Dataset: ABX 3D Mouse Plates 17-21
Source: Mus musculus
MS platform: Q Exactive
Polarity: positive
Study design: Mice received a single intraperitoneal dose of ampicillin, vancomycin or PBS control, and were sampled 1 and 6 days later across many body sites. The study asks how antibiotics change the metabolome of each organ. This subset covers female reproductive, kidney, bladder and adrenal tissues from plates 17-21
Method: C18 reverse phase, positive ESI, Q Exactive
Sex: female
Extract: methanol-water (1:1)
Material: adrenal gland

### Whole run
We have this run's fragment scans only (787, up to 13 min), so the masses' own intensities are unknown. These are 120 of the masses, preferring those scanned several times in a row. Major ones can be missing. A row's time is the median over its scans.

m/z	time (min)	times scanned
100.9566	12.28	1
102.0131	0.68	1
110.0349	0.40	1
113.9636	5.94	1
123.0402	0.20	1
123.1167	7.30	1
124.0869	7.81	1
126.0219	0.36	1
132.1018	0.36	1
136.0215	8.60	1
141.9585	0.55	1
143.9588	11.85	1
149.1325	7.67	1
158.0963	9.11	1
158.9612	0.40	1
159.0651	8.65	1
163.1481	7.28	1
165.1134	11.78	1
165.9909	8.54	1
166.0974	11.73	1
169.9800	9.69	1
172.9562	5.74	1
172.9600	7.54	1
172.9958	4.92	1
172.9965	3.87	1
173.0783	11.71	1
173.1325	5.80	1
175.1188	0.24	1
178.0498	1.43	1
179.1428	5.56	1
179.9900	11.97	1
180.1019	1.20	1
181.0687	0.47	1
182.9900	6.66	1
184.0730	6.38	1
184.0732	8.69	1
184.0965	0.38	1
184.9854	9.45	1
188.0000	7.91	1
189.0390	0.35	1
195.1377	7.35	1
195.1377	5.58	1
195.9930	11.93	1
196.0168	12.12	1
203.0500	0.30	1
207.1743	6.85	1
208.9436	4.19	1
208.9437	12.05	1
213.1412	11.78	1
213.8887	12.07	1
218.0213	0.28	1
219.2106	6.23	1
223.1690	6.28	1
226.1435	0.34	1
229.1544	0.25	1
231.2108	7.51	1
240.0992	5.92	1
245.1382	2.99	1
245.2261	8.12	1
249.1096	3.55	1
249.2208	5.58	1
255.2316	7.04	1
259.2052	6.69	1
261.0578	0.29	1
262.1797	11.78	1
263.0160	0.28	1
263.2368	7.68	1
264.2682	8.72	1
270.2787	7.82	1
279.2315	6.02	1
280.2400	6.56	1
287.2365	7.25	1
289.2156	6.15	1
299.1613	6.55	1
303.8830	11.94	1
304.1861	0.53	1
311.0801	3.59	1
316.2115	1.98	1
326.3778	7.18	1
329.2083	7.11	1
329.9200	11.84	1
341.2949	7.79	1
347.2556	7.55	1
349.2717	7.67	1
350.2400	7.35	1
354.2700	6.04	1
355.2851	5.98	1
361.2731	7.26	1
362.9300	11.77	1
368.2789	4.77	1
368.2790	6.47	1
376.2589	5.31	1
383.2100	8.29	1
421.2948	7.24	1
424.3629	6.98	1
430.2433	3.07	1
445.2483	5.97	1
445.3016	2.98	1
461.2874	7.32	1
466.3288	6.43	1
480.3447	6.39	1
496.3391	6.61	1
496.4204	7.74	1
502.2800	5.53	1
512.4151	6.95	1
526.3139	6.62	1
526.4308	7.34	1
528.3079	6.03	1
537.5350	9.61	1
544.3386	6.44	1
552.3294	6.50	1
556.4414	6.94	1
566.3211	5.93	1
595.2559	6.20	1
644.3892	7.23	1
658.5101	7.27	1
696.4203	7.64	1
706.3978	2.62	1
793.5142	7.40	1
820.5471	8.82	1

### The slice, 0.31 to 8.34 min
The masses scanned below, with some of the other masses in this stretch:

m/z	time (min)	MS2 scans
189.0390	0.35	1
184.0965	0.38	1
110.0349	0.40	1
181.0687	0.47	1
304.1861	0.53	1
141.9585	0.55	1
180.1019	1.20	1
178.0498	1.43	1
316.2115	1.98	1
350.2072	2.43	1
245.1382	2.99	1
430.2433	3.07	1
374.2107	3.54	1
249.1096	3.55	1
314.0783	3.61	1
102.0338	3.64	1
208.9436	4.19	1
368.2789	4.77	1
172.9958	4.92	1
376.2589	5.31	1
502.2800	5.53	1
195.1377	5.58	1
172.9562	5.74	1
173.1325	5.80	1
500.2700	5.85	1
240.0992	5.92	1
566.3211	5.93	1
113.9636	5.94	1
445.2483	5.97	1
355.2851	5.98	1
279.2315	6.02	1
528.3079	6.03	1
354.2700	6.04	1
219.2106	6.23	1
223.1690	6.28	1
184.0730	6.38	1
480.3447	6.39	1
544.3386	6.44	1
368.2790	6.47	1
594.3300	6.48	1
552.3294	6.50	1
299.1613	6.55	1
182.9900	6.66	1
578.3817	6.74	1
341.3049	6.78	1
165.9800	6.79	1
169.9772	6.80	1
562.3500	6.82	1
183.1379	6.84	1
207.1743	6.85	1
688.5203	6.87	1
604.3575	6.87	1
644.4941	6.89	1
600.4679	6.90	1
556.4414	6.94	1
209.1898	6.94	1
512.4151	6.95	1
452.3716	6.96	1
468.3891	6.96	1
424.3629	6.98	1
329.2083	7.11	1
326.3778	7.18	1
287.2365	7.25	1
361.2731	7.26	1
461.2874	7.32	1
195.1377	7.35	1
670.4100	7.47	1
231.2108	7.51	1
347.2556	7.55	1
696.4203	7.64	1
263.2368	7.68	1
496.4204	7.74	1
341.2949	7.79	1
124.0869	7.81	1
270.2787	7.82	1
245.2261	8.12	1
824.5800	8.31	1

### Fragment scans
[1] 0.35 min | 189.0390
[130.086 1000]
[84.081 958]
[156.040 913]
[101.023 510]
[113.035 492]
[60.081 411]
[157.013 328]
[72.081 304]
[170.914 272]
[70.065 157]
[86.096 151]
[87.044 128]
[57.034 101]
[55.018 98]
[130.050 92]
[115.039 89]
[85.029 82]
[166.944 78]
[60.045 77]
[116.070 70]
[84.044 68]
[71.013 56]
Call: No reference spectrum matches. Formula: undetermined. Losses from the precursor: CH4O to 157.013. By mass alone: 157.013 C6H5O5+, 115.039 C5H7O3+, 113.035 C4H5N2O2+, 101.023 C4H5O3+, 87.044 C4H7O2+, 85.029 C4H5O2+, 84.044 C4H6NO+, 71.013 C3H3O2+, 57.034 C3H5O+, 55.018 C3H3O+.

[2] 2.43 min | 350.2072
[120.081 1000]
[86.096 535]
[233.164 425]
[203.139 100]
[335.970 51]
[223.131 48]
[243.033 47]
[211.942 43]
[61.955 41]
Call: [M+H]+ of C18H27N3O4; a weak lead is Phe-Ile-Ala, CCC(C)C(NC(=O)C(N)Cc1ccccc1)C(=O)NC(C)C(=O)O or something close to it. Class: Polypeptides.
Chance of each structure for C18H27N3O4 [M+H]+:
Phe-Ile-Ala, CCC(C)C(NC(=O)C(N)Cc1ccccc1)C(=O)NC(C)C(=O)O 0.06
Leu-Phe-Ala, CC(C)CC(N)C(=O)NC(Cc1ccccc1)C(=O)NC(C)C(=O)O 0.06
Ile-Phe-Ala, CCC(C)C(N)C(=O)NC(Cc1ccccc1)C(=O)NC(C)C(=O)O 0.04
Phe-Ala-Ile, CCC(C)C(NC(=O)C(C)NC(=O)C(N)Cc1ccccc1)C(=O)O 0.03
something else 0.81
Peaks:
86.096 C5H12N+
120.081 C8H10N+
203.139 C9H19N2O3+
233.164 C14H21N2O+

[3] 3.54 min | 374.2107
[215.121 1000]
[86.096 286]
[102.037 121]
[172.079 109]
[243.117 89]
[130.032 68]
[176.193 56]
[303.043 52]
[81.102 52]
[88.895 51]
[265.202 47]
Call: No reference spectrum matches. Tentative formulas, best first: C17H32N3O4S+ 0.79. Top candidate: [M+H]+ of C17H31N3O4S. If C17H32N3O4S+: assigned ions: 243.117 C11H19N2O2S+, 215.121 C10H19N2OS+, 172.079 C8H14NOS+, 130.032 C5H8NOS+, 102.037 C4H8NS+, 86.096 C5H12N+.

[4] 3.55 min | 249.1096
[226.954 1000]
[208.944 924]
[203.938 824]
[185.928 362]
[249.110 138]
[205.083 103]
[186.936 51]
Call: Likely inorganic or metal-containing ion.

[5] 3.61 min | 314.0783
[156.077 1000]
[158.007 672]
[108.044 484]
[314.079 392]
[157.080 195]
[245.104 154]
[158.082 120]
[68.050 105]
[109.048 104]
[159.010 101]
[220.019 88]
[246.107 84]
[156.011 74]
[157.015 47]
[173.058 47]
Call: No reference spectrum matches. Formula: undetermined. By mass alone: 156.077 C6H10N3O2+, 108.044 C6H6NO+, 68.050 C4H6N+.

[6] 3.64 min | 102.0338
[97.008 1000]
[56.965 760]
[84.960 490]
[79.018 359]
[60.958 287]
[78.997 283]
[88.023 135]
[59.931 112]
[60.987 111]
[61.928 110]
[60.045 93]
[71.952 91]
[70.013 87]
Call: Ion formula probably C7H4N+. This ion alone may not settle the call. Much of the strong signal is not assigned to this ion.

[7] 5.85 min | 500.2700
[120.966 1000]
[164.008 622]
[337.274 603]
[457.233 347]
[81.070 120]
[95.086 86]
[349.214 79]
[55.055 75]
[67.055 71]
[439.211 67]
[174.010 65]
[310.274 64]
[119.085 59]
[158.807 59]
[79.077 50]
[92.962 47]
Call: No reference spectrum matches. Formula: undetermined. By mass alone: 119.085 C9H11+, 95.086 C7H11+, 81.070 C6H9+, 67.055 C5H7+.

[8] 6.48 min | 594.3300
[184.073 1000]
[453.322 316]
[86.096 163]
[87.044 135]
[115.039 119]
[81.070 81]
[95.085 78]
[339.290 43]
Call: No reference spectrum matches. Tentative formulas, best first: C28H52NO10S+ 0.34. By mass alone: 115.039 C5H7O3+, 95.085 C7H11+, 87.044 C4H7O2+, 86.096 C5H12N+, 81.070 C6H9+.

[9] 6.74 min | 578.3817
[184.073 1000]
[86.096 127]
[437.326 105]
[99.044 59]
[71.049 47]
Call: Ion C29H57NO8P+, likely [M+H]+ of C29H56NO8P; structure open. Class: Glycerophospholipids.
Peaks:
71.049 C4H7O+
86.096 C5H12N+
99.044 C5H7O2+
184.073 C5H15NO4P+
437.326 C26H45O5+

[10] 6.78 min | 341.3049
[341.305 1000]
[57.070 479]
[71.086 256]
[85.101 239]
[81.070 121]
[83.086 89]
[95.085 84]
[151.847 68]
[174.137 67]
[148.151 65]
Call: Ion formula probably C21H41O3+. May be an in-source fragment.
Peaks:
57.070 C4H9+
71.086 C5H11+
81.070 C6H9+
83.086 C6H11+
85.101 C6H13+
95.085 C7H11+
341.305 C21H41O3+ (precursor)

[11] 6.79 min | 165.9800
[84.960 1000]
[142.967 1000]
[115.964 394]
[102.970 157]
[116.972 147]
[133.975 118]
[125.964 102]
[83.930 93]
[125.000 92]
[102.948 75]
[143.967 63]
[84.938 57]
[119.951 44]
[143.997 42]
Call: Likely inorganic or metal-containing ion.

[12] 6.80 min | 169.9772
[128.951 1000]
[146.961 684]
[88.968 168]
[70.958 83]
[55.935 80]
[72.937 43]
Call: Likely inorganic or metal-containing ion.

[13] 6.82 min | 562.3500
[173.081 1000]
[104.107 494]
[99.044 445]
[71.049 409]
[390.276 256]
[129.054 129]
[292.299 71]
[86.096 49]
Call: Ion formula probably C28H53NO8P+. This ion alone may not settle the call.
Peaks:
71.049 C4H7O+
86.096 C5H12N+
99.044 C5H7O2+
104.107 C5H14NO+
129.054 C6H9O3+
173.081 C8H13O4+
292.299 C20H38N+
390.276 C20H41NO4P+

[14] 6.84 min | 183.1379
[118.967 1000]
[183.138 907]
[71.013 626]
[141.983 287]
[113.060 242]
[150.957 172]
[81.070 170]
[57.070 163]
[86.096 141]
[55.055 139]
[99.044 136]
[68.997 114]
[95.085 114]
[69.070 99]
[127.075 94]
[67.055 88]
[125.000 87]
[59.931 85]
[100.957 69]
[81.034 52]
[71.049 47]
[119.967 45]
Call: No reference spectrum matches. Formula: undetermined. By mass alone: 127.075 C7H11O2+, 113.060 C6H9O2+, 99.044 C5H7O2+, 95.085 C7H11+, 81.070 C6H9+, 81.034 C5H5O+, 71.013 C3H3O2+, 69.070 C5H9+, 67.055 C5H7+, 57.070 C4H9+, 55.055 C4H7+.

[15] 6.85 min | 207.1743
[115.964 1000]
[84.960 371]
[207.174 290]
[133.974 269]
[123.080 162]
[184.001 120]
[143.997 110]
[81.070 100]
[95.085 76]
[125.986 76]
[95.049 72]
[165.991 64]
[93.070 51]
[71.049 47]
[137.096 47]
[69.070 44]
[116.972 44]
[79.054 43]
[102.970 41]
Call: The ion is C14H23O+. This scan alone may not settle the call. Much of the strong signal is not assigned to this ion.

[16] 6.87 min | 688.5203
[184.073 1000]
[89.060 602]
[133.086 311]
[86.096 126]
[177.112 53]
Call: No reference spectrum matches. Formula: undetermined. By mass alone: 133.086 C6H13O3+, 89.060 C4H9O2+, 86.096 C5H12N+. Often a marker: 133.086 (polyethylene glycol unit), 89.060 (polyethylene glycol unit); isomers are possible.

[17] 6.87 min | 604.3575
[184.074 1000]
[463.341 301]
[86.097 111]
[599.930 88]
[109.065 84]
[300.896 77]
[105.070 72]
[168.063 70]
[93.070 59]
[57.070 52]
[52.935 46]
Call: Ion formula probably C28H56NNaO9P+. This ion alone may not settle the call.
Peaks:
57.070 C4H9+
86.097 C5H12N+
93.070 C7H9+
105.070 C8H9+
109.065 C7H9O+
168.063 C6H11NNaO3+

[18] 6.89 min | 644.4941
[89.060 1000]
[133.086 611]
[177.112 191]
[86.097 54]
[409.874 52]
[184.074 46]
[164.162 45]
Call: Ion C32H70NO11+, likely [M+NH4]+ of C32H66O11; structure open.
Chance of each structure for C32H66O11 [M+NH4]+:
CCCCCCCCCCCCOCCOCCOCCOCCOCCOCCOCCOCCOCCOCCO 0.37
CC(C)CC(C)CC(CC(C)C)OCCOCCOCCOCCOCCOCCOCCOCCOCCOCCO 0.06
CCCCCCCCCCC(C)OCCOCCOCCOCCOCCOCCOCCOCCOCCOCCO (in silico) 0.04
something else 0.53
Peaks:
89.060 C4H9O2+
133.086 C6H13O3+
177.112 C8H17O4+

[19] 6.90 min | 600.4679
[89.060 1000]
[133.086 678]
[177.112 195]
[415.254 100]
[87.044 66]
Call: [M+NH4]+ of C30H62O10; probably Polidocanol, CCCCCCCCCCCCOCCOCCOCCOCCOCCOCCOCCOCCOCCO or a near isomer. Class: Organooxygen compounds.
Peaks:
87.044 C4H7O2+
89.060 C4H9O2+
133.086 C6H13O3+
177.112 C8H17O4+
415.254 C18H39O10+

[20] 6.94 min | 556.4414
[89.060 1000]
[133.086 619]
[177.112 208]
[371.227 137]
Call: [M+NH4]+ of C28H58O9; probably Octaethylene glycol monododecyl ether, CCCCCCCCCCCCOCCOCCOCCOCCOCCOCCOCCOCCO or a near isomer. Class: Organooxygen compounds.
Peaks:
89.060 C4H9O2+
133.086 C6H13O3+
177.112 C8H17O4+
371.227 C16H35O9+

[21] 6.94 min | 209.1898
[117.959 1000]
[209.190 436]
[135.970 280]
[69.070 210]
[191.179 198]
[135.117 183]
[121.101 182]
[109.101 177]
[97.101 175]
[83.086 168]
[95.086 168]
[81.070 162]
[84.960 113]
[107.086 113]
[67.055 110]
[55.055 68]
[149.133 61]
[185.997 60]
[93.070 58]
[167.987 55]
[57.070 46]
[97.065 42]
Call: The ion is C14H25O+.
Peaks:
55.055 C4H7+
57.070 C4H9+
67.055 C5H7+
69.070 C5H9+
81.070 C6H9+
83.086 C6H11+
93.070 C7H9+
95.086 C7H11+
97.065 C6H9O+
97.101 C7H13+
107.086 C8H11+
109.101 C8H13+
121.101 C9H13+ (loss of C5H12O)
135.117 C10H15+ (loss of C4H10O)
149.133 C11H17+ (loss of C3H8O)
191.179 C14H23+ (loss of H2O)
209.190 C14H25O+ (precursor)

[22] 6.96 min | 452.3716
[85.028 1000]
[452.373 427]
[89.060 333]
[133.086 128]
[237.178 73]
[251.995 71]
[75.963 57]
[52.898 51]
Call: Ion formula probably C27H50NO4+. This scan alone may not settle the call.
Peaks:
85.028 C4H5O2+
452.373 C27H50NO4+ (precursor)

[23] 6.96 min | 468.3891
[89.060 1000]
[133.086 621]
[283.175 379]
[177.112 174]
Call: Ion C24H54NO7+, likely [M+NH4]+ of C24H50O7; structure open. Class: Organooxygen compounds.
Chance of each structure for C24H50O7 [M+NH4]+:
Hexaethylene glycol monododecyl ether, CCCCCCCCCCCCOCCOCCOCCOCCOCCOCCO 0.15
CCCCCCCCCCC(C)OCCOCCOCCOCCOCCOCCO (in silico) 0.05
CCCCCCCC(CCCC)OCCOCCOCCOCCOCCOCCO 0.04
something else 0.76
Peaks:
283.175 C12H27O7+

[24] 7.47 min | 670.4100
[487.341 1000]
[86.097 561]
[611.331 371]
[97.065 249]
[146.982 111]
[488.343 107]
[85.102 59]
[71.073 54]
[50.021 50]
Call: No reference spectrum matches. Formula: undetermined. By mass alone: 97.065 C6H9O+, 86.097 C5H12N+. Often a marker: 86.097 (leucine or isoleucine immonium); isomers are possible.

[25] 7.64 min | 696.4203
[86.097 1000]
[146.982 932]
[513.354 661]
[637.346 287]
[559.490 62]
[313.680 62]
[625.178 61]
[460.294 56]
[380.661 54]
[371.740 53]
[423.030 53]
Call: Ion formula probably C35H64NNaO9P+.
Peaks:
86.097 C5H12N+
146.982 C2H5NaO4P+
460.294 C25H44NNaO3P+
637.346 C32H55NaO9P+ (loss of C3H9N)

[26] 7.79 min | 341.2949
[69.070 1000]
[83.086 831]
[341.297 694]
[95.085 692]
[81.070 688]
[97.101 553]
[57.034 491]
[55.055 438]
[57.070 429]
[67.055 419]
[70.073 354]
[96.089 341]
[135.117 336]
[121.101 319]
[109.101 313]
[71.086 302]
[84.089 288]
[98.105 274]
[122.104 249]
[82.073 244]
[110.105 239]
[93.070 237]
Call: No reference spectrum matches. Formula: undetermined. By mass alone: 135.117 C10H15+, 121.101 C9H13+, 109.101 C8H13+, 97.101 C7H13+, 95.085 C7H11+, 93.070 C7H9+, 83.086 C6H11+, 81.070 C6H9+, 71.086 C5H11+, 69.070 C5H9+, 67.055 C5H7+, 57.070 C4H9+, 57.034 C3H5O+, 55.055 C4H7+.

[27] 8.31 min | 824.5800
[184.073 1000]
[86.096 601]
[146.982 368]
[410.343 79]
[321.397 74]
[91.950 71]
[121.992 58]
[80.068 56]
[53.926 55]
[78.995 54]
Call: Likely the lipid PC 38:5;O (C46H82NO9P, [M+H]+).
Peaks:
86.096 C5H12N+
184.073 C5H15NO4P+

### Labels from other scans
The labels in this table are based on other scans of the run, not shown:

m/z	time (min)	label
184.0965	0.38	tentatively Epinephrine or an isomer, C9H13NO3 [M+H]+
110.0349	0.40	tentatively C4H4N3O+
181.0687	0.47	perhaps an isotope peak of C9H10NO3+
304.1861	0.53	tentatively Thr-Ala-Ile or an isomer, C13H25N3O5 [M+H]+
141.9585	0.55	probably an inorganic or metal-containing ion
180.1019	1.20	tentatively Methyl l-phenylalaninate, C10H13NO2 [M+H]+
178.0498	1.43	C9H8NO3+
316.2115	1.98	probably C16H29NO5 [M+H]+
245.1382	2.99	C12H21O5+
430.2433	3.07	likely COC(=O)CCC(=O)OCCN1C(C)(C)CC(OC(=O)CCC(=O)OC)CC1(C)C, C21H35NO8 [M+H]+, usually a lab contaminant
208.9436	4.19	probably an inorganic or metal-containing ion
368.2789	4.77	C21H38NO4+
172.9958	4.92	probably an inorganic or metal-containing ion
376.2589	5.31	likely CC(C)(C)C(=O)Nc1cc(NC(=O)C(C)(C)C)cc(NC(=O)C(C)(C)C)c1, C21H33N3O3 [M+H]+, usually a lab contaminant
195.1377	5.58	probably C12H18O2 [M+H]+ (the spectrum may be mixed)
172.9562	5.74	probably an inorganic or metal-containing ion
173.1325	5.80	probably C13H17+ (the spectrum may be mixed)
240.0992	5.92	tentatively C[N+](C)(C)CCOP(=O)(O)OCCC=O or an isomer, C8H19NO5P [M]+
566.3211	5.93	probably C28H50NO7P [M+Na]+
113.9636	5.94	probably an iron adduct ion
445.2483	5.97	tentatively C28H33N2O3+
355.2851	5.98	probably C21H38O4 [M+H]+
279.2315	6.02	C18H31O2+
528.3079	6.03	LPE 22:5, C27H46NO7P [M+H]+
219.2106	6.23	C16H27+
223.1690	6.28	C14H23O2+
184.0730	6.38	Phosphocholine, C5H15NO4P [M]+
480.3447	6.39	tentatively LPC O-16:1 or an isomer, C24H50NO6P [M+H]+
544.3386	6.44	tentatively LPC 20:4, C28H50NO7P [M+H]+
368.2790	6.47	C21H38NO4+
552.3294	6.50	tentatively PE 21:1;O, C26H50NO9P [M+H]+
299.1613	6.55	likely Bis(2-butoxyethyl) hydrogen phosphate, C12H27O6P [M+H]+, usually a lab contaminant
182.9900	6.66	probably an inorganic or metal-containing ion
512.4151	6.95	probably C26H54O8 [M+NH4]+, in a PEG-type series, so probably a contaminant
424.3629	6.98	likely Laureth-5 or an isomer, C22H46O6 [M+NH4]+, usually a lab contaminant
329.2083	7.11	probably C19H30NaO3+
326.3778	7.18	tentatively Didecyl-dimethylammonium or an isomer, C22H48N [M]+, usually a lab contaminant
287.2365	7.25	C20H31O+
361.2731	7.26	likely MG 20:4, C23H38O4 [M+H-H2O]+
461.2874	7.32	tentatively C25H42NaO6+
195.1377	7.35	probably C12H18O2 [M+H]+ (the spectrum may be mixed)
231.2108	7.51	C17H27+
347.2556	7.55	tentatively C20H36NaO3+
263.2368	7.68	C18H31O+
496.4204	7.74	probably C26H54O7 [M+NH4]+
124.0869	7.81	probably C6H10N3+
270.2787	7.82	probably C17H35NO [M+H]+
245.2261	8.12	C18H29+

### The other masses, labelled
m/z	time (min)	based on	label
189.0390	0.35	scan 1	unlabelled
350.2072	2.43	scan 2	tentatively Phe-Ile-Ala or an isomer, C18H27N3O4 [M+H]+
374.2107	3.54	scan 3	unlabelled
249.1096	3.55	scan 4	probably an inorganic or metal-containing ion
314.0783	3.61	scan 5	unlabelled
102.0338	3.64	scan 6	tentatively C7H4N+ (the spectrum may be mixed)
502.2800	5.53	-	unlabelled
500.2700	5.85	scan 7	unlabelled
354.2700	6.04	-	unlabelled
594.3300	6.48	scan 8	unlabelled
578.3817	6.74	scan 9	probably C29H56NO8P [M+H]+
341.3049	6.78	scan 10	tentatively C21H41O3+
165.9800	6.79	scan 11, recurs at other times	probably an inorganic or metal-containing ion (perhaps background, or a peak's tail)
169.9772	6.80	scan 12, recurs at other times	probably an inorganic or metal-containing ion (perhaps background, or a peak's tail)
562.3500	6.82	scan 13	tentatively C28H53NO8P+
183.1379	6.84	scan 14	unlabelled
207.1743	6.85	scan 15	probably C14H23O+ (the spectrum may be mixed)
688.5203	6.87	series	likely a PEG-type polymer or detergent, one of a series 44.026 Da apart in neutral mass
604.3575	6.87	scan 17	tentatively C28H56NNaO9P+
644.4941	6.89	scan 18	probably C32H66O11 [M+NH4]+, in a PEG-type series, so probably a contaminant
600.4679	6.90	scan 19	likely Polidocanol or an isomer, C30H62O10 [M+NH4]+, usually a lab contaminant
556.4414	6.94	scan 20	likely Octaethylene glycol monododecyl ether or an isomer, C28H58O9 [M+NH4]+, usually a lab contaminant
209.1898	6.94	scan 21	C14H25O+
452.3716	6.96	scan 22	tentatively C27H50NO4+
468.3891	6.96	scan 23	probably C24H50O7 [M+NH4]+, in a PEG-type series, so probably a contaminant
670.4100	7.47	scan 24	unlabelled
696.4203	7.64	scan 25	tentatively C35H64NNaO9P+
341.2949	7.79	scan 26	unlabelled
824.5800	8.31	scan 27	likely PC 38:5;O, C46H82NO9P [M+H]+